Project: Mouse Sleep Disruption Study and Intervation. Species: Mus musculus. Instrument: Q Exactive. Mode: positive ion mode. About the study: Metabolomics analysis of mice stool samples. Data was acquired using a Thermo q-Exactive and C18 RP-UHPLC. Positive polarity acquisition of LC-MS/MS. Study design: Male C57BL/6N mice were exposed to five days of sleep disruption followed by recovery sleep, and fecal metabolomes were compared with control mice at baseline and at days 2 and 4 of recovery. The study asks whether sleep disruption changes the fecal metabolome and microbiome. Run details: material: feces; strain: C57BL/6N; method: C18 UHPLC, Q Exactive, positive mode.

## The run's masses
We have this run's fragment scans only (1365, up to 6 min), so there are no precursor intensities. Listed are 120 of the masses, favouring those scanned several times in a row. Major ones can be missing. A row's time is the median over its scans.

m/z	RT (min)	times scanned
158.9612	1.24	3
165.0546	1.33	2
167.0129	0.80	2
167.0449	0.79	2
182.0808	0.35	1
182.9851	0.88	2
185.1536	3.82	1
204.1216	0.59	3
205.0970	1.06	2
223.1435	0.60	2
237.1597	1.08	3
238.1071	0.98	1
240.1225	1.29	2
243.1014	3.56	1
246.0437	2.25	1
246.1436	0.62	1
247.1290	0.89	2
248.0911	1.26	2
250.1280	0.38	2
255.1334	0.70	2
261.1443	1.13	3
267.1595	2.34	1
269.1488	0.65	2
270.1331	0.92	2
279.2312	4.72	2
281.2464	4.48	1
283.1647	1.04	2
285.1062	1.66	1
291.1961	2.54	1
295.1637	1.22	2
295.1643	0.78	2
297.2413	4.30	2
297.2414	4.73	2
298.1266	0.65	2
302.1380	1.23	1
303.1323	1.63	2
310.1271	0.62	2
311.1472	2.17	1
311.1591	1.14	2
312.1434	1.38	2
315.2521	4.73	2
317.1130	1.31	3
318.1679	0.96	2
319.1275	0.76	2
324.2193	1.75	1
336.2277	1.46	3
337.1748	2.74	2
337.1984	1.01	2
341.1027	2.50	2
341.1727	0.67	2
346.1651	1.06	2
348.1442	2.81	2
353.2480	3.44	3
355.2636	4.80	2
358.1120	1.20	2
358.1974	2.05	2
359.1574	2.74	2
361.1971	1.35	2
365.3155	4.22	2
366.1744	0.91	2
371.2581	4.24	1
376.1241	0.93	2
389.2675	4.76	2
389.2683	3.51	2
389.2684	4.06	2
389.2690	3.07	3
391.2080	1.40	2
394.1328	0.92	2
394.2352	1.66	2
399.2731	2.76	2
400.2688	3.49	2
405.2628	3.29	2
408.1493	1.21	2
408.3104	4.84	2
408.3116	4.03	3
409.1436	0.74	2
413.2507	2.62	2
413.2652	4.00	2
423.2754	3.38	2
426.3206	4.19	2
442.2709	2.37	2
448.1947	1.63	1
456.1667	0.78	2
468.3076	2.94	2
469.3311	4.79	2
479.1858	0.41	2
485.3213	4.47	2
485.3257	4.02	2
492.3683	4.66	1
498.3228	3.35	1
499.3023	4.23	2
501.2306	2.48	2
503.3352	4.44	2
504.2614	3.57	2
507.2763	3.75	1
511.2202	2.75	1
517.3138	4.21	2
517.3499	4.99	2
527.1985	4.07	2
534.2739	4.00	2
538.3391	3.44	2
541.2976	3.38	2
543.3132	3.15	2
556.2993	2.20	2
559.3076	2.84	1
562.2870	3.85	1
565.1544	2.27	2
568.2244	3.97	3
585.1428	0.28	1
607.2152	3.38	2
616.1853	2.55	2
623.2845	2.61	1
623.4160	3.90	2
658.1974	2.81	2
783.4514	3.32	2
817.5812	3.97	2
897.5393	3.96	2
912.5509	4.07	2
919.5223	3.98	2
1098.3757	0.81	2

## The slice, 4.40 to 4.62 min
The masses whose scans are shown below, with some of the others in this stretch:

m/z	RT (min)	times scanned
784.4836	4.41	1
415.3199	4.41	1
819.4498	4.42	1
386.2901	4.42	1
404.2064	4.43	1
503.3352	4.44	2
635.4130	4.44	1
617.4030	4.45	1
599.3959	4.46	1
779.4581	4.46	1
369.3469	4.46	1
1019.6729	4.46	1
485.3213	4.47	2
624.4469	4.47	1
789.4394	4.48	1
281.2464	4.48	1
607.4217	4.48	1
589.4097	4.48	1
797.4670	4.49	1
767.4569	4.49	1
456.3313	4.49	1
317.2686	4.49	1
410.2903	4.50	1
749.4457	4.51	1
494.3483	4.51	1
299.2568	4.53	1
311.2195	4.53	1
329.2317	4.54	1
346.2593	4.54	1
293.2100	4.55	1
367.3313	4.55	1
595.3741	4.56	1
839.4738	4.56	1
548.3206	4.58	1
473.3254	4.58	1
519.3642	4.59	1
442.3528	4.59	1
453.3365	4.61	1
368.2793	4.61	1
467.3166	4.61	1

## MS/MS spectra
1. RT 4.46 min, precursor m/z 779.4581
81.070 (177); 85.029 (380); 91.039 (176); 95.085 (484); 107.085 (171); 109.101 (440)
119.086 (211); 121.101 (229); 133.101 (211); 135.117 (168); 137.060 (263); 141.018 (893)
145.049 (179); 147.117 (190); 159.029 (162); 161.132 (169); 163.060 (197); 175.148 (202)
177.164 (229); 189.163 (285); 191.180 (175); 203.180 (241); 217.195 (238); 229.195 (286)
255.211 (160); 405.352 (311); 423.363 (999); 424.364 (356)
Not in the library, but it fragments like Olean-12-en-28-oic acid, 3-[(3-O-beta-D-glucopyranosyl-beta-D-glucopyranuronosyl)oxy]-, (3beta)- (CC1(C)CCC2(C(=O)O)CCC3(C)C(=CCC4C5(C)CCC(OC6OC(C(=O)O)C(O)C(OC7OC(CO)C(O)C(O)C7O)C6O)C(C)(C)C5CCC43C)C2C1) offset by -15.9949 = -O. Likely C42H66O13, observed as [M+H]+. The scaffold is a hypothesis.
Peak formulas, by exact mass: m/z 81.070 C6H9+; m/z 85.029 C4H5O2+; m/z 91.039 C3H7O3+; m/z 95.085 C7H11+; m/z 107.085 C8H11+; m/z 109.101 C8H13+; m/z 119.086 C9H11+; m/z 121.101 C9H13+; m/z 133.101 C10H13+; m/z 135.117 C10H15+; m/z 141.018 C6H5O4+; m/z 145.049 C6H9O4+; m/z 147.117 C11H15+; m/z 159.029 C6H7O5+; m/z 161.132 C12H17+; m/z 163.060 C6H11O5+; m/z 175.148 C13H19+; m/z 177.164 C13H21+; m/z 189.163 C14H21+; m/z 191.180 C14H23+; m/z 203.180 C15H23+; m/z 217.195 C16H25+; m/z 423.363 C30H47O+

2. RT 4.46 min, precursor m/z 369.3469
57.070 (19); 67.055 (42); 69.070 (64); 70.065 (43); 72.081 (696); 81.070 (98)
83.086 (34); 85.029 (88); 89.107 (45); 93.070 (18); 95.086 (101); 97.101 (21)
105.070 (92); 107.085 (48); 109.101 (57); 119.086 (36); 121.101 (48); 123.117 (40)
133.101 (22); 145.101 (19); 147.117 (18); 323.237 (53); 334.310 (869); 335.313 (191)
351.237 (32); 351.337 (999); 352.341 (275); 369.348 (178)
A weak lead: FA 18:1;O amide of putrescine, C22H44N2O2, [M+H]+. Estimated probability 0.82.
Peak formulas, by exact mass: m/z 67.055 C5H7+; m/z 69.070 C5H9+; m/z 70.065 C4H8N+; m/z 72.081 C4H10N+; m/z 81.070 C6H9+; m/z 85.029 C4H5O2+; m/z 89.107 C4H13N2+; m/z 95.086 C7H11+; m/z 105.070 C8H9+; m/z 107.085 C8H11+; m/z 109.101 C8H13+; m/z 121.101 C9H13+; m/z 334.310 C22H40NO+; m/z 351.337 C22H43N2O+; m/z 369.348 C22H45N2O2+ precursor

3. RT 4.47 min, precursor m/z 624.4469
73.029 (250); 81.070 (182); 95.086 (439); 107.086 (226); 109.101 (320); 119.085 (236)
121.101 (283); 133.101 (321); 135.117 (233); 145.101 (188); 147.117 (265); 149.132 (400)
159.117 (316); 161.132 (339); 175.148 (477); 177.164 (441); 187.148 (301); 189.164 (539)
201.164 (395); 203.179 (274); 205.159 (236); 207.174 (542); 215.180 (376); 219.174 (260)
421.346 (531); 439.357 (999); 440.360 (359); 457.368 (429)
C35H62NO8+; most likely C35H58O8 as [M+NH4]+. No structure assigned. Estimated probability 0.99. Class: Prenol lipids.
Candidates for C35H58O8 [M+NH4]+, with the chance of each: CC1(C)CC2C3=CCC4C5(C)CCC(O)C(C)(CO)C5CCC4(C)C3(C)CCC2(C)C(OC2OCC(O)C(O)C2O)C1O, p=0.13; CC1(C)CC2C3=CCC4C5(C)CCC(O)C(C)(CO)C5CCC4(C)C3(C)CCC2(C)C(O)C1OC1OCC(O)C(O)C1O, p=0.05; something else, p=0.82
Peak formulas, by exact mass: m/z 73.029 C3H5O2+; m/z 81.070 C6H9+; m/z 95.086 C7H11+; m/z 107.086 C8H11+; m/z 109.101 C8H13+; m/z 119.085 C9H11+; m/z 121.101 C9H13+; m/z 133.101 C10H13+; m/z 135.117 C10H15+; m/z 145.101 C11H13+; m/z 147.117 C11H15+; m/z 149.132 C11H17+; m/z 159.117 C12H15+; m/z 161.132 C12H17+; m/z 175.148 C13H19+; m/z 177.164 C13H21+; m/z 187.148 C14H19+; m/z 189.164 C14H21+; m/z 201.164 C15H21+; m/z 203.179 C15H23+; m/z 205.159 C14H21O+; m/z 207.174 C14H23O+; m/z 215.180 C16H23+; m/z 219.174 C15H23O+; m/z 457.368 C30H49O3+

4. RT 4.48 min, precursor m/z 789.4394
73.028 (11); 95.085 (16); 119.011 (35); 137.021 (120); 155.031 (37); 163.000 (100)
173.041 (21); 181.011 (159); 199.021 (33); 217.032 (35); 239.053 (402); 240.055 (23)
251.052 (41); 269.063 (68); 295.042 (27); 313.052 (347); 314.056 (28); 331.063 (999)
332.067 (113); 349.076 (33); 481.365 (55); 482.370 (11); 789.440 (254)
C41H66NaO13+; most likely C41H66O13 as [M+Na]+. No structure assigned. Estimated probability 0.79.
Peak formulas, by exact mass: m/z 137.021 C5H6NaO3+; m/z 163.000 C6H4NaO4+; m/z 181.011 C6H6NaO5+; m/z 239.053 C9H12NaO6+; m/z 251.052 C10H12NaO6+; m/z 269.063 C10H14NaO7+; m/z 313.052 C11H14NaO9+; m/z 331.063 C11H16NaO10+; m/z 789.440 C41H66NaO13+ precursor

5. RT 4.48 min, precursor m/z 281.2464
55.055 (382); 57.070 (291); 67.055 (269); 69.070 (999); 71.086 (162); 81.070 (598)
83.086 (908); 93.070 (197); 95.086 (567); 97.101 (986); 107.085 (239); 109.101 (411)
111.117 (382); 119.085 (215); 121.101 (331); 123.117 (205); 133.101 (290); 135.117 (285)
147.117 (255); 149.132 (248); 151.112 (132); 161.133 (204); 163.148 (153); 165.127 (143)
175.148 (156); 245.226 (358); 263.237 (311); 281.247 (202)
Ion formula C18H33O2+; adduct and structure open. Estimated probability 1.00. Class: Fatty Acyls.
Peak formulas, by exact mass: m/z 55.055 C4H7+; m/z 57.070 C4H9+; m/z 67.055 C5H7+; m/z 69.070 C5H9+; m/z 71.086 C5H11+; m/z 81.070 C6H9+; m/z 83.086 C6H11+; m/z 93.070 C7H9+; m/z 95.086 C7H11+; m/z 97.101 C7H13+; m/z 107.085 C8H11+; m/z 109.101 C8H13+; m/z 111.117 C8H15+; m/z 119.085 C9H11+; m/z 121.101 C9H13+; m/z 123.117 C9H15+; m/z 133.101 C10H13+; m/z 135.117 C10H15+; m/z 147.117 C11H15+; m/z 149.132 C11H17+; m/z 151.112 C10H15O+; m/z 163.148 C12H19+; m/z 165.127 C11H17O+; m/z 245.226 C18H29+; m/z 263.237 C18H31O+; m/z 281.247 C18H33O2+ precursor

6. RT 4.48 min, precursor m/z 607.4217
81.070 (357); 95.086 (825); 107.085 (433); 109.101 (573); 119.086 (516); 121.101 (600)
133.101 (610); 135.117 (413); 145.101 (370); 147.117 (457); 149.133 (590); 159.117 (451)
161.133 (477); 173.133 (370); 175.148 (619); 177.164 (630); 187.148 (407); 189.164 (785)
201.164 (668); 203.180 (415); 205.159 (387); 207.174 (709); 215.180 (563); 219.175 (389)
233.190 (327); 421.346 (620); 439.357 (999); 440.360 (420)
Appears at about the same time as scan 3, and together they fit one molecule, C35H58O8, as [M+NH4]+ there and [M+H]+ here. That would make the ion C35H59O8+.
Candidates for C35H58O8 [M+H]+, with the chance of each: CC1(C)CC2C3=CCC4C5(C)CCC(O)C(C)(CO)C5CCC4(C)C3(C)CCC2(C)C(OC2OCC(O)C(O)C2O)C1O, p=0.13; CC1(C)CC2C3=CCC4C5(C)CCC(O)C(C)(CO)C5CCC4(C)C3(C)CCC2(C)C(O)C1OC1OCC(O)C(O)C1O, p=0.05; something else, p=0.82
Peak formulas, by exact mass: m/z 81.070 C6H9+; m/z 95.086 C7H11+; m/z 107.085 C8H11+; m/z 109.101 C8H13+; m/z 119.086 C9H11+; m/z 121.101 C9H13+; m/z 133.101 C10H13+; m/z 135.117 C10H15+; m/z 145.101 C11H13+; m/z 147.117 C11H15+; m/z 149.133 C11H17+; m/z 159.117 C12H15+; m/z 161.133 C12H17+; m/z 173.133 C13H17+; m/z 175.148 C13H19+; m/z 177.164 C13H21+; m/z 187.148 C14H19+; m/z 189.164 C14H21+; m/z 201.164 C15H21+; m/z 203.180 C15H23+; m/z 205.159 C14H21O+; m/z 207.174 C14H23O+; m/z 215.180 C16H23+; m/z 219.175 C15H23O+; m/z 233.190 C16H25O+; m/z 439.357 C30H47O2+

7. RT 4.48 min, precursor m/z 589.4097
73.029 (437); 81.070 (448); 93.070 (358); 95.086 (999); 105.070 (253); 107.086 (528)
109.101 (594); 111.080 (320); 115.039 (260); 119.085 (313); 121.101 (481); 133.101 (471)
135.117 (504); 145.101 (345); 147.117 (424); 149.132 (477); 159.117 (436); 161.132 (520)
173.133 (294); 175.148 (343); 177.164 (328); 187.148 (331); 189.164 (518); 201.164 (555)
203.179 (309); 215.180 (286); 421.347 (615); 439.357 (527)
Elutes with scan 3, and together they fit one molecule, C35H58O8, as [M+NH4]+ there and [M+H-H2O]+ here. So this ion is probably C35H57O7+.
Peak formulas, by exact mass: m/z 73.029 C3H5O2+; m/z 81.070 C6H9+; m/z 93.070 C7H9+; m/z 95.086 C7H11+; m/z 105.070 C8H9+; m/z 107.086 C8H11+; m/z 109.101 C8H13+; m/z 111.080 C7H11O+; m/z 115.039 C5H7O3+; m/z 119.085 C9H11+; m/z 121.101 C9H13+; m/z 133.101 C10H13+; m/z 135.117 C10H15+; m/z 145.101 C11H13+; m/z 147.117 C11H15+; m/z 149.132 C11H17+; m/z 159.117 C12H15+; m/z 161.132 C12H17+; m/z 173.133 C13H17+; m/z 175.148 C13H19+; m/z 177.164 C13H21+; m/z 187.148 C14H19+; m/z 189.164 C14H21+; m/z 201.164 C15H21+; m/z 203.179 C15H23+; m/z 215.180 C16H23+; m/z 421.347 C30H45O+; m/z 439.357 C30H47O2+

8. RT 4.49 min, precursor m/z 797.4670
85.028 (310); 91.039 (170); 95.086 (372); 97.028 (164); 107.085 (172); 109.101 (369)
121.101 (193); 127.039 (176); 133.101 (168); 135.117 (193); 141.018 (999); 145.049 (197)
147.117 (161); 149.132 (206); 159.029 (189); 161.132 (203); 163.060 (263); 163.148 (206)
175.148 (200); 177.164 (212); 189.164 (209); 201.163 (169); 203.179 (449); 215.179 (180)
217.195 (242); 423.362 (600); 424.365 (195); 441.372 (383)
Tentatively Soyasaponin III, CC1(C)CC(O)C2(C)CCC3(C)C(=CCC4C5(C)CCC(OC6OC(C(=O)O)C(O)C(O)C6OC6OC(CO)C(O)C(O)C6O)C(C)(CO)C5CCC43C)C2C1 or a related isomer (C42H68O14, [M+H]+). Estimated probability 0.52.
Candidates for C42H68O14 [M+H]+, with the chance of each: Soyasaponin III, CC1(C)CC(O)C2(C)CCC3(C)C(=CCC4C5(C)CCC(OC6OC(C(=O)O)C(O)C(O)C6OC6OC(CO)C(O)C(O)C6O)C(C)(CO)C5CCC43C)C2C1, p=0.29; something else, p=0.71
Peak formulas, by exact mass: m/z 85.028 C4H5O2+; m/z 91.039 C3H7O3+; m/z 95.086 C7H11+; m/z 97.028 C5H5O2+; m/z 107.085 C8H11+; m/z 109.101 C8H13+; m/z 121.101 C9H13+; m/z 127.039 C6H7O3+; m/z 133.101 C10H13+; m/z 135.117 C10H15+; m/z 141.018 C6H5O4+; m/z 145.049 C6H9O4+; m/z 147.117 C11H15+; m/z 149.132 C11H17+; m/z 159.029 C6H7O5+; m/z 161.132 C12H17+; m/z 163.060 C6H11O5+; m/z 163.148 C12H19+; m/z 175.148 C13H19+; m/z 177.164 C13H21+; m/z 189.164 C14H21+; m/z 201.163 C15H21+; m/z 203.179 C15H23+; m/z 215.179 C16H23+; m/z 217.195 C16H25+; m/z 423.362 C30H47O+; m/z 441.372 C30H49O2+

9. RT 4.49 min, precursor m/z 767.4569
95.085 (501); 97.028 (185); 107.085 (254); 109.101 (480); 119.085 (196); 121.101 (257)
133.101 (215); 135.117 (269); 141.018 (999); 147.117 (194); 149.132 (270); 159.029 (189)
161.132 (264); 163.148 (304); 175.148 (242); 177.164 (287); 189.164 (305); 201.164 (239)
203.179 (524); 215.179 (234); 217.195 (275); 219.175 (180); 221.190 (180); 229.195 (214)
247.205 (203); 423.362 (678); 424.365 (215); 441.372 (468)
Appears at about the same time as scan 4, and together they fit one molecule, C41H66O13, as [M+Na]+ there and [M+H]+ here. [M+H]+ of C41H66O13; probably Soyasaponin IV, CC1(C)CC(O)C2(C)CCC3(C)C(=CCC4C5(C)CCC(OC6OC(C(=O)O)C(O)C(O)C6OC6OCC(O)C(O)C6O)C(C)(CO)C5CCC43C)C2C1 or a near isomer. Estimated probability 0.89. Class: Prenol lipids.
Candidates for C41H66O13 [M+H]+, with the chance of each: Soyasaponin IV, CC1(C)CC(O)C2(C)CCC3(C)C(=CCC4C5(C)CCC(OC6OC(C(=O)O)C(O)C(O)C6OC6OCC(O)C(O)C6O)C(C)(CO)C5CCC43C)C2C1, p=0.18; something else, p=0.82
Peak formulas, by exact mass: m/z 95.085 C7H11+; m/z 97.028 C5H5O2+; m/z 107.085 C8H11+; m/z 109.101 C8H13+; m/z 119.085 C9H11+; m/z 121.101 C9H13+; m/z 133.101 C10H13+; m/z 135.117 C10H15+; m/z 141.018 C6H5O4+; m/z 147.117 C11H15+; m/z 149.132 C11H17+; m/z 159.029 C6H7O5+; m/z 161.132 C12H17+; m/z 163.148 C12H19+; m/z 175.148 C13H19+; m/z 177.164 C13H21+; m/z 189.164 C14H21+; m/z 201.164 C15H21+; m/z 203.179 C15H23+; m/z 215.179 C16H23+; m/z 217.195 C16H25+; m/z 219.175 C15H23O+; m/z 221.190 C15H25O+; m/z 229.195 C17H25+; m/z 247.205 C17H27O+; m/z 423.362 C30H47O+; m/z 441.372 C30H49O2+

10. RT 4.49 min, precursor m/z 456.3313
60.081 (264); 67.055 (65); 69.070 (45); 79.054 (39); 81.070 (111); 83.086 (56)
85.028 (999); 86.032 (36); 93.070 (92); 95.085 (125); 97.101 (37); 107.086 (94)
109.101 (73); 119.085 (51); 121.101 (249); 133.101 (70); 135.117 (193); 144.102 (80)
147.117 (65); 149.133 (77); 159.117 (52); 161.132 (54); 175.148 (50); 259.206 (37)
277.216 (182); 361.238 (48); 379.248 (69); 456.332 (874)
Fragments are those of a acylcarnitine. Mass fits CAR 18:2;O2, C25H45NO6, as [M+H]+.
Peak formulas, by exact mass: m/z 60.081 C3H10N+; m/z 67.055 C5H7+; m/z 69.070 C5H9+; m/z 81.070 C6H9+; m/z 83.086 C6H11+; m/z 85.028 C4H5O2+; m/z 93.070 C7H9+; m/z 95.085 C7H11+; m/z 107.086 C8H11+; m/z 109.101 C8H13+; m/z 119.085 C9H11+; m/z 121.101 C9H13+; m/z 133.101 C10H13+; m/z 135.117 C10H15+; m/z 144.102 C7H14NO2+; m/z 147.117 C11H15+; m/z 149.133 C11H17+; m/z 159.117 C12H15+; m/z 161.132 C12H17+; m/z 175.148 C13H19+; m/z 277.216 C18H29O2+; m/z 361.238 C22H33O4+; m/z 379.248 C22H35O5+; m/z 456.332 C25H46NO6+ precursor

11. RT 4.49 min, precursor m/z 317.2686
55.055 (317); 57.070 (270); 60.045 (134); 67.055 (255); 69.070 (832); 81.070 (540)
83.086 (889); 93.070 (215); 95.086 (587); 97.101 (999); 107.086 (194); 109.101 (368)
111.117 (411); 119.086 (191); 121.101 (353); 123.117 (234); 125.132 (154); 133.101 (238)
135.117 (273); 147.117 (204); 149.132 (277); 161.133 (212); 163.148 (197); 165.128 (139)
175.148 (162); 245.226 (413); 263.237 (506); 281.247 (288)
C18H37O4+; most likely C18H36O4 as [M+H]+. No structure assigned. Estimated probability 0.97. Class: Fatty Acyls.
Peak formulas, by exact mass: m/z 55.055 C4H7+; m/z 57.070 C4H9+; m/z 67.055 C5H7+; m/z 69.070 C5H9+; m/z 81.070 C6H9+; m/z 83.086 C6H11+; m/z 93.070 C7H9+; m/z 95.086 C7H11+; m/z 97.101 C7H13+; m/z 107.086 C8H11+; m/z 109.101 C8H13+; m/z 111.117 C8H15+; m/z 119.086 C9H11+; m/z 121.101 C9H13+; m/z 123.117 C9H15+; m/z 125.132 C9H17+; m/z 133.101 C10H13+; m/z 135.117 C10H15+; m/z 147.117 C11H15+; m/z 149.132 C11H17+; m/z 161.133 C12H17+; m/z 163.148 C12H19+; m/z 165.128 C11H17O+; m/z 245.226 C18H29+; m/z 263.237 C18H31O+; m/z 281.247 C18H33O2+

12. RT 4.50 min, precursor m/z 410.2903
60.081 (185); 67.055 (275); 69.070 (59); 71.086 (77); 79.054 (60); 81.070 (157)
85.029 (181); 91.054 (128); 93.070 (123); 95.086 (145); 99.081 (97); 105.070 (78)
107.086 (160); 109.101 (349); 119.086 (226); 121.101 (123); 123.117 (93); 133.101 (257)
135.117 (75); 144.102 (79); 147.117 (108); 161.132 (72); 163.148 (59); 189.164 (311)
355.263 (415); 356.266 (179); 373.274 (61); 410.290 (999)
Level 3: CAR 16:3;O | C23H39NO5 | [M+H]+. Only the carbons, unsaturation and extra oxygens of the chain are known.
Peak formulas, by exact mass: m/z 60.081 C3H10N+; m/z 67.055 C5H7+; m/z 69.070 C5H9+; m/z 71.086 C5H11+; m/z 79.054 C6H7+; m/z 81.070 C6H9+; m/z 85.029 C4H5O2+; m/z 91.054 C7H7+; m/z 93.070 C7H9+; m/z 95.086 C7H11+; m/z 99.081 C6H11O+; m/z 105.070 C8H9+; m/z 107.086 C8H11+; m/z 109.101 C8H13+; m/z 119.086 C9H11+; m/z 121.101 C9H13+; m/z 123.117 C9H15+; m/z 133.101 C10H13+; m/z 135.117 C10H15+; m/z 144.102 C7H14NO2+; m/z 147.117 C11H15+; m/z 161.132 C12H17+; m/z 163.148 C12H19+; m/z 189.164 C14H21+; m/z 410.290 C23H40NO5+ precursor

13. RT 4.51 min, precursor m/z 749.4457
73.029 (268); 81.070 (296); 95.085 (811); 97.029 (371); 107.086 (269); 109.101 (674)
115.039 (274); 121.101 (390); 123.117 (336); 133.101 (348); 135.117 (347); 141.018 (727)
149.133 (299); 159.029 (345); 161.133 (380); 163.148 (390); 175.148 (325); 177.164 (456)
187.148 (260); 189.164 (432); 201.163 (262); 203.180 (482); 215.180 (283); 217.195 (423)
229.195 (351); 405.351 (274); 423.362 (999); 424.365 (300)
Comes out with scan 9, and the two masses fit one molecule, C41H66O13, as [M+H]+ there and [M+H-H2O]+ here. That would make the ion C41H65O12+.
Peak formulas, by exact mass: m/z 73.029 C3H5O2+; m/z 81.070 C6H9+; m/z 95.085 C7H11+; m/z 97.029 C5H5O2+; m/z 107.086 C8H11+; m/z 109.101 C8H13+; m/z 115.039 C5H7O3+; m/z 121.101 C9H13+; m/z 123.117 C9H15+; m/z 133.101 C10H13+; m/z 135.117 C10H15+; m/z 141.018 C6H5O4+; m/z 149.133 C11H17+; m/z 159.029 C6H7O5+; m/z 161.133 C12H17+; m/z 163.148 C12H19+; m/z 175.148 C13H19+; m/z 177.164 C13H21+; m/z 187.148 C14H19+; m/z 189.164 C14H21+; m/z 201.163 C15H21+; m/z 203.180 C15H23+; m/z 215.180 C16H23+; m/z 217.195 C16H25+; m/z 229.195 C17H25+; m/z 405.351 C30H45+; m/z 423.362 C30H47O+

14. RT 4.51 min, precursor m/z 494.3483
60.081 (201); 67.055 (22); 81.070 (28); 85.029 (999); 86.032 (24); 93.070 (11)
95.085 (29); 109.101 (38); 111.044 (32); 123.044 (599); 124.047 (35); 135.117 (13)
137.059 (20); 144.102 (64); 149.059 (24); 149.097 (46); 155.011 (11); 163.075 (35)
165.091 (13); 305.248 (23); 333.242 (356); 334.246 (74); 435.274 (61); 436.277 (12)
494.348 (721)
Fragments are those of a acylcarnitine. Mass fits CAR 21:4;O2, C28H47NO6, as [M+H]+.
Peak formulas, by exact mass: m/z 60.081 C3H10N+; m/z 85.029 C4H5O2+; m/z 123.044 C7H7O2+; m/z 144.102 C7H14NO2+; m/z 149.097 C10H13O+; m/z 333.242 C21H33O3+; m/z 435.274 C25H39O6+; m/z 494.348 C28H48NO6+ precursor

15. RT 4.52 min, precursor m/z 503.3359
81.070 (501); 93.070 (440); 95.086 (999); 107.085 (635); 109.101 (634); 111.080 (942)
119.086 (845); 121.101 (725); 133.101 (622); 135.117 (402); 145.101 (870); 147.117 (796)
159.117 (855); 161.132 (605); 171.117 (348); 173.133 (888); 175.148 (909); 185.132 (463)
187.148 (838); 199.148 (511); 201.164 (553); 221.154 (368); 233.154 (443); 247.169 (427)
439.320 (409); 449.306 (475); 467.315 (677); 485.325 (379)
Level 3: C30H46O6 | [M+H]+ | ilexgeninA or isomer | CC1CCC2(C(=O)O)CCC3(C)C(=CCC4C5(C)CCC(O)C(C)(C(=O)O)C5CCC43C)C2C1(C)O. (Lipids and lipid-like molecules / Prenol lipids).
Peak formulas, by exact mass: m/z 81.070 C6H9+; m/z 93.070 C7H9+; m/z 95.086 C7H11+; m/z 107.085 C8H11+; m/z 109.101 C8H13+; m/z 119.086 C9H11+; m/z 121.101 C9H13+; m/z 133.101 C10H13+; m/z 135.117 C10H15+; m/z 145.101 C11H13+; m/z 147.117 C11H15+; m/z 159.117 C12H15+; m/z 161.132 C12H17+; m/z 171.117 C13H15+; m/z 173.133 C13H17+; m/z 175.148 C13H19+; m/z 185.132 C14H17+; m/z 187.148 C14H19+; m/z 199.148 C15H19+; m/z 201.164 C15H21+; m/z 221.154 C14H21O2+; m/z 247.169 C16H23O2+; m/z 439.320 C29H43O3+; m/z 467.315 C30H43O4+; m/z 485.325 C30H45O5+

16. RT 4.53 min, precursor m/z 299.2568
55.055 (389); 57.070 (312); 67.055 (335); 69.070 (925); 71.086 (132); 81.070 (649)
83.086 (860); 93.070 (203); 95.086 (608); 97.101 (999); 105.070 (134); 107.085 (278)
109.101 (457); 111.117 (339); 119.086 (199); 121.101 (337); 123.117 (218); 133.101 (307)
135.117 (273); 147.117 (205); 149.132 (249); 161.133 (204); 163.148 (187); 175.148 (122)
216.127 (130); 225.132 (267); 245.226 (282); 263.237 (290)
Elutes with scan 11, and the two masses fit one molecule, C18H36O4, as [M+H]+ there and [M+H-H2O]+ here. The ion is then C18H35O3+.
Peak formulas, by exact mass: m/z 55.055 C4H7+; m/z 57.070 C4H9+; m/z 67.055 C5H7+; m/z 69.070 C5H9+; m/z 71.086 C5H11+; m/z 81.070 C6H9+; m/z 83.086 C6H11+; m/z 93.070 C7H9+; m/z 95.086 C7H11+; m/z 97.101 C7H13+; m/z 105.070 C8H9+; m/z 107.085 C8H11+; m/z 109.101 C8H13+; m/z 111.117 C8H15+; m/z 119.086 C9H11+; m/z 121.101 C9H13+; m/z 123.117 C9H15+; m/z 133.101 C10H13+; m/z 135.117 C10H15+; m/z 147.117 C11H15+; m/z 149.132 C11H17+; m/z 161.133 C12H17+; m/z 163.148 C12H19+; m/z 245.226 C18H29+; m/z 263.237 C18H31O+

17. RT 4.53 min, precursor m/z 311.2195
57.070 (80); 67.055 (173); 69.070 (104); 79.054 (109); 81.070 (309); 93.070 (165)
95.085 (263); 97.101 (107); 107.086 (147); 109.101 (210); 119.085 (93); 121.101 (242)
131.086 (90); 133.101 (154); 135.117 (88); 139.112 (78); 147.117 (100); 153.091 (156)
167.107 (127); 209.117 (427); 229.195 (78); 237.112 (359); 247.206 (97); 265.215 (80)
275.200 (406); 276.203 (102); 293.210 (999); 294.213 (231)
Ion formula C18H31O4+; adduct and structure open. Estimated probability 1.00.
Peak formulas, by exact mass: m/z 57.070 C4H9+; m/z 67.055 C5H7+; m/z 69.070 C5H9+; m/z 79.054 C6H7+; m/z 81.070 C6H9+; m/z 93.070 C7H9+; m/z 95.085 C7H11+; m/z 97.101 C7H13+; m/z 107.086 C8H11+; m/z 109.101 C8H13+; m/z 119.085 C9H11+; m/z 121.101 C9H13+; m/z 131.086 C10H11+; m/z 133.101 C10H13+; m/z 135.117 C10H15+; m/z 139.112 C9H15O+; m/z 147.117 C11H15+; m/z 153.091 C9H13O2+; m/z 167.107 C10H15O2+; m/z 209.117 C12H17O3+; m/z 229.195 C17H25+; m/z 247.206 C17H27O+; m/z 265.215 C17H29O2+; m/z 275.200 C18H27O2+; m/z 293.210 C18H29O3+

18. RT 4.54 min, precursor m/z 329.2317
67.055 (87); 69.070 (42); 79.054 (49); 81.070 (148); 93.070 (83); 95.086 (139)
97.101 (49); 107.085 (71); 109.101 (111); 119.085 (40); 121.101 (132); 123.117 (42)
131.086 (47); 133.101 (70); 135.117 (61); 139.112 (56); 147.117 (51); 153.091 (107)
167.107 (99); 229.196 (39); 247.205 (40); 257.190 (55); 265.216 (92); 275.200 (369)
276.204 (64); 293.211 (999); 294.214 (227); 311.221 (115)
Ion formula C18H33O5+; adduct and structure open. Estimated probability 1.00. Class: Fatty Acyls.
Peak formulas, by exact mass: m/z 67.055 C5H7+; m/z 69.070 C5H9+; m/z 79.054 C6H7+; m/z 81.070 C6H9+; m/z 93.070 C7H9+; m/z 95.086 C7H11+; m/z 97.101 C7H13+; m/z 107.085 C8H11+; m/z 109.101 C8H13+; m/z 121.101 C9H13+; m/z 123.117 C9H15+; m/z 131.086 C10H11+; m/z 133.101 C10H13+; m/z 135.117 C10H15+; m/z 139.112 C9H15O+; m/z 147.117 C11H15+; m/z 153.091 C9H13O2+; m/z 167.107 C10H15O2+; m/z 247.205 C17H27O+; m/z 257.190 C18H25O+; m/z 265.216 C17H29O2+; m/z 275.200 C18H27O2+; m/z 293.211 C18H29O3+; m/z 311.221 C18H31O4+

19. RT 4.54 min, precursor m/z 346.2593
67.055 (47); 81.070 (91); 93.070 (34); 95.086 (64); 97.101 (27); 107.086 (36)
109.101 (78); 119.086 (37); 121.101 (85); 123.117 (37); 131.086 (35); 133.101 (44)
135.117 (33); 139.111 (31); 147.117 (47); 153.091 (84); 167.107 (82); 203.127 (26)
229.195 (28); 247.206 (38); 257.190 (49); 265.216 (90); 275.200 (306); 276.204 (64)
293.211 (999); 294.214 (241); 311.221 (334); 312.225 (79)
C18H36NO5+; most likely C18H32O5 as [M+NH4]+. No structure assigned. Estimated probability 1.00. Class: Fatty Acyls.
Peak formulas, by exact mass: m/z 67.055 C5H7+; m/z 81.070 C6H9+; m/z 95.086 C7H11+; m/z 109.101 C8H13+; m/z 121.101 C9H13+; m/z 133.101 C10H13+; m/z 147.117 C11H15+; m/z 153.091 C9H13O2+; m/z 167.107 C10H15O2+; m/z 257.190 C18H25O+; m/z 265.216 C17H29O2+; m/z 275.200 C18H27O2+; m/z 293.211 C18H29O3+; m/z 311.221 C18H31O4+

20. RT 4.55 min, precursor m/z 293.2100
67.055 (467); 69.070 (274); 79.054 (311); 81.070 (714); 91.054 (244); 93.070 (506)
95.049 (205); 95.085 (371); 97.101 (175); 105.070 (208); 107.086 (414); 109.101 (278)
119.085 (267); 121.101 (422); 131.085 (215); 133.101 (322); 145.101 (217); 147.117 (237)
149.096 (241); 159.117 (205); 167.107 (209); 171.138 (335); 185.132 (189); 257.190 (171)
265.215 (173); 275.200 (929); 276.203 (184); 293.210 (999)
Appears at about the same time as scan 19, and the two masses fit one molecule, C18H32O5, as [M+NH4]+ there and [M+H-2H2O]+ here. So this ion is probably C18H29O3+.
Peak formulas, by exact mass: m/z 67.055 C5H7+; m/z 69.070 C5H9+; m/z 79.054 C6H7+; m/z 81.070 C6H9+; m/z 91.054 C7H7+; m/z 93.070 C7H9+; m/z 95.049 C6H7O+; m/z 95.085 C7H11+; m/z 97.101 C7H13+; m/z 105.070 C8H9+; m/z 107.086 C8H11+; m/z 109.101 C8H13+; m/z 119.085 C9H11+; m/z 121.101 C9H13+; m/z 131.085 C10H11+; m/z 133.101 C10H13+; m/z 145.101 C11H13+; m/z 147.117 C11H15+; m/z 149.096 C10H13O+; m/z 159.117 C12H15+; m/z 167.107 C10H15O2+; m/z 171.138 C10H19O2+; m/z 257.190 C18H25O+; m/z 265.215 C17H29O2+; m/z 275.200 C18H27O2+; m/z 293.210 C18H29O3+ precursor

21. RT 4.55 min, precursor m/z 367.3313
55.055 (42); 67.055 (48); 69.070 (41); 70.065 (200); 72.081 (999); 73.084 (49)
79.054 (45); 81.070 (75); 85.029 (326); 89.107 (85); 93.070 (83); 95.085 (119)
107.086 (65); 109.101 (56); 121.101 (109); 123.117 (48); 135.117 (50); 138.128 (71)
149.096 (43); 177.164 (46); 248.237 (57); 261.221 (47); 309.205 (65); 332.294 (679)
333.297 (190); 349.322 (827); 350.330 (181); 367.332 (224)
Ion formula C22H43N2O2+; adduct and structure open. Estimated probability 0.99.
Peak formulas, by exact mass: m/z 55.055 C4H7+; m/z 67.055 C5H7+; m/z 69.070 C5H9+; m/z 70.065 C4H8N+; m/z 72.081 C4H10N+; m/z 79.054 C6H7+; m/z 81.070 C6H9+; m/z 85.029 C4H5O2+; m/z 89.107 C4H13N2+; m/z 93.070 C7H9+; m/z 95.085 C7H11+; m/z 107.086 C8H11+; m/z 109.101 C8H13+; m/z 121.101 C9H13+; m/z 123.117 C9H15+; m/z 135.117 C10H15+; m/z 138.128 C9H16N+; m/z 149.096 C10H13O+; m/z 177.164 C13H21+; m/z 248.237 C17H30N+; m/z 332.294 C22H38NO+; m/z 349.322 C22H41N2O+; m/z 367.332 C22H43N2O2+ precursor

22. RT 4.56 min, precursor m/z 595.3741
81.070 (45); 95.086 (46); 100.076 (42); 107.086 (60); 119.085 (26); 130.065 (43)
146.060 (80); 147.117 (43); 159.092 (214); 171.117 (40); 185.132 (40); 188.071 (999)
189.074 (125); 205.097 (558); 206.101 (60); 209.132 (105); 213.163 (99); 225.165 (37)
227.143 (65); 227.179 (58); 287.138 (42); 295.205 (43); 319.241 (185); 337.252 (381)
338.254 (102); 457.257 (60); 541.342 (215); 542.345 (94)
[M+H]+ of Trp-CA (C35H50N2O6); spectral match. CC(CCC(=O)NC(Cc1c[nH]c2ccccc12)C(=O)O)C1CCC2C3C(O)CC4CC(O)CCC4(C)C3CC(O)C12C A positional isomer or stereoisomer could give the same spectrum.
Peak formulas, by exact mass: m/z 100.076 C5H10NO+; m/z 107.086 C8H11+; m/z 119.085 C9H11+; m/z 130.065 C9H8N+ indolylmethyl (quinolinium); m/z 146.060 C9H8NO+; m/z 147.117 C11H15+; m/z 159.092 C10H11N2+ tryptophan immonium; m/z 185.132 C14H17+; m/z 188.071 C11H10NO2+; m/z 205.097 C11H13N2O2+; m/z 209.132 C16H17+; m/z 213.163 C16H21+; m/z 225.165 C17H21+; m/z 227.143 C16H19O+; m/z 227.179 C17H23+; m/z 287.138 C16H19N2O3+; m/z 295.205 C21H27O+; m/z 319.241 C24H31+; m/z 337.252 C24H33O+; m/z 541.342 C35H45N2O3+

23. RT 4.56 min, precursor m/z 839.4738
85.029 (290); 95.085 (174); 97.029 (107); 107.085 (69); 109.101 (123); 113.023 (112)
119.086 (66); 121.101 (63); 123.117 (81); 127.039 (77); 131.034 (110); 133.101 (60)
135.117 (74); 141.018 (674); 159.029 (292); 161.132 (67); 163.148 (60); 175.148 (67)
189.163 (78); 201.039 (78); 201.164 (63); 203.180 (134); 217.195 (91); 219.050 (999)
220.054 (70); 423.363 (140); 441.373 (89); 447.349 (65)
Fragments with one fitting formula: 163.148 C12H19+, 161.132 C12H17+, 135.117 C10H15+, 133.101 C10H13+, 123.117 C9H15+, 121.101 C9H13+, 119.086 C9H11+, 113.023 C5H5O3+, 109.101 C8H13+, 107.085 C8H11+, 97.029 C5H5O2+, 95.085 C7H11+, 85.029 C4H5O2+.

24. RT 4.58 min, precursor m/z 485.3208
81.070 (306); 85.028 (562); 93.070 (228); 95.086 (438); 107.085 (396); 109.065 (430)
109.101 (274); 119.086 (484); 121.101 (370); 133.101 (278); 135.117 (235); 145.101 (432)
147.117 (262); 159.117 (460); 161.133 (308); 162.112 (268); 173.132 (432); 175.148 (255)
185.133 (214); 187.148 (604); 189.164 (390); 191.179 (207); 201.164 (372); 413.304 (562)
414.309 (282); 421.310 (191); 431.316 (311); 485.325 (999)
Elutes with scan 15, and the two masses fit one molecule, C30H46O6, as [M+H]+ there and [M+H-H2O]+ here. Going by this scan only: Best ion formula, uncertain: C28H46NaO5+. A better scan would help confirm this. Estimated probability 0.68.
Peak formulas, by exact mass: m/z 81.070 C6H9+; m/z 85.028 C4H5O2+; m/z 93.070 C7H9+; m/z 95.086 C7H11+; m/z 107.085 C8H11+; m/z 109.065 C7H9O+; m/z 109.101 C8H13+; m/z 119.086 C9H11+; m/z 121.101 C9H13+; m/z 133.101 C10H13+; m/z 135.117 C10H15+; m/z 145.101 C11H13+; m/z 147.117 C11H15+; m/z 159.117 C12H15+; m/z 161.133 C12H17+; m/z 173.132 C13H17+; m/z 175.148 C13H19+; m/z 185.133 C14H17+; m/z 187.148 C14H19+; m/z 189.164 C14H21+; m/z 191.179 C14H23+; m/z 201.164 C15H21+; m/z 414.309 C25H43NaO3+•; m/z 421.310 C27H42NaO2+; m/z 431.316 C27H43O4+; m/z 485.325 C28H46NaO5+ precursor

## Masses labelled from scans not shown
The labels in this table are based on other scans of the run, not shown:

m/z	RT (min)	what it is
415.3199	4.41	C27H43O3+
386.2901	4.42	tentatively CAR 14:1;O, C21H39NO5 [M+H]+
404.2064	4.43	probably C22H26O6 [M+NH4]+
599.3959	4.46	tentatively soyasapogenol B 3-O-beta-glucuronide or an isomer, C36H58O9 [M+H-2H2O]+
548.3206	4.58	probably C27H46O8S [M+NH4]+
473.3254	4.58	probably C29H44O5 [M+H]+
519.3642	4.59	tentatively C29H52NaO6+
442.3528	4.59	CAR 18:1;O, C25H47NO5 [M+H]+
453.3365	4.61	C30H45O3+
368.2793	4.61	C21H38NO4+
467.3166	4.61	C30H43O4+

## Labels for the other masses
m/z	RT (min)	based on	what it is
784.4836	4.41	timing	probably [M+NH4]+ of the molecule that gives 767.4569 (likely Soyasaponin IV or an isomer)
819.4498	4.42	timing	probably [M+Na]+ of the molecule that gives 797.4670 (tentatively Soyasaponin III or an isomer)
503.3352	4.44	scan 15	tentatively ilexgeninA or an isomer, C30H46O6 [M+H]+
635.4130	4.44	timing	probably [M+H]+ of the molecule that gives 599.3959 (tentatively soyasapogenol B 3-O-beta-glucuronide or an isomer)
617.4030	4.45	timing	probably [M+H-H2O]+ of the molecule that gives 599.3959 (tentatively soyasapogenol B 3-O-beta-glucuronide or an isomer)
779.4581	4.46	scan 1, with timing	probably [M+H-H2O]+ of the molecule that gives 797.4670 (tentatively Soyasaponin III or an isomer)
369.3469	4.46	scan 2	tentatively FA 18:1;O amide of putrescine, C22H44N2O2 [M+H]+
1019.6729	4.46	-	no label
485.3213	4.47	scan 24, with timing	tentatively C28H46NaO5+, though it may just be [M+H-H2O]+ of the molecule that gives 503.3352 (tentatively ilexgeninA or an isomer)
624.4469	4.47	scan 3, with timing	probably [M+NH4]+ of the molecule that gives 607.4217 (C35H58O8)
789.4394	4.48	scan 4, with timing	probably [M+Na]+ of the molecule that gives 767.4569 (likely Soyasaponin IV or an isomer)
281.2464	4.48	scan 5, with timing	probably [M+H-2H2O]+ of the molecule that gives 317.2686 (C18H36O4)
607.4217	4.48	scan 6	probably C35H58O8 [M+H]+
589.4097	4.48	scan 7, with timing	probably [M+H-H2O]+ of the molecule that gives 607.4217 (C35H58O8)
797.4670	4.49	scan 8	tentatively Soyasaponin III or an isomer, C42H68O14 [M+H]+
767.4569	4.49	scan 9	likely Soyasaponin IV or an isomer, C41H66O13 [M+H]+
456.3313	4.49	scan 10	CAR 18:2;O2, C25H45NO6 [M+H]+
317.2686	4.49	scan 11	probably C18H36O4 [M+H]+
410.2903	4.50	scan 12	CAR 16:3;O, C23H39NO5 [M+H]+
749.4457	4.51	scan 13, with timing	probably [M+H-H2O]+ of the molecule that gives 767.4569 (likely Soyasaponin IV or an isomer)
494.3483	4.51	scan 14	CAR 21:4;O2, C28H47NO6 [M+H]+
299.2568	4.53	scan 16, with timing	probably [M+H-H2O]+ of the molecule that gives 317.2686 (C18H36O4)
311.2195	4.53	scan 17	C18H31O4+
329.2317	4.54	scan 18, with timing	probably [M+H]+ of the molecule that gives 346.2593 (C18H32O5)
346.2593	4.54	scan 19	probably C18H32O5 [M+NH4]+
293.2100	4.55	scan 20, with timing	probably [M+H-2H2O]+ of the molecule that gives 346.2593 (C18H32O5)
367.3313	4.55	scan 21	C22H43N2O2+
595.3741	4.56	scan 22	putatively Trp-CA, C35H50N2O6 [M+H]+
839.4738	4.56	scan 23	no label

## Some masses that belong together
- At 4.46 min, 3 masses probably come from one molecule, tentatively soyasapogenol B 3-O-beta-glucuronide or an isomer (C36H58O9): 599.3959 [M+H-2H2O]+, 635.4130 [M+H]+ and 617.4030 [M+H-H2O]+.
- At 4.48 min, 3 masses probably come from one molecule, C35H58O8: 607.4217 [M+H]+, 624.4469 [M+NH4]+ and 589.4097 [M+H-H2O]+.
- At 4.49 min, 3 masses probably come from one molecule, tentatively Soyasaponin III or an isomer (C42H68O14): 797.4670 [M+H]+, 819.4498 [M+Na]+ and 779.4581 [M+H-H2O]+.
- At 4.49 min, 4 masses probably come from one molecule, likely Soyasaponin IV or an isomer (C41H66O13): 767.4569 [M+H]+, 789.4394 [M+Na]+, 784.4836 [M+NH4]+ and 749.4457 [M+H-H2O]+.
- At 4.49 min, 3 masses probably come from one molecule, C18H36O4: 317.2686 [M+H]+, 299.2568 [M+H-H2O]+ and 281.2464 [M+H-2H2O]+.
- At 4.54 min, 3 masses probably come from one molecule, C18H32O5: 346.2593 [M+NH4]+, 329.2317 [M+H]+ and 293.2100 [M+H-2H2O]+.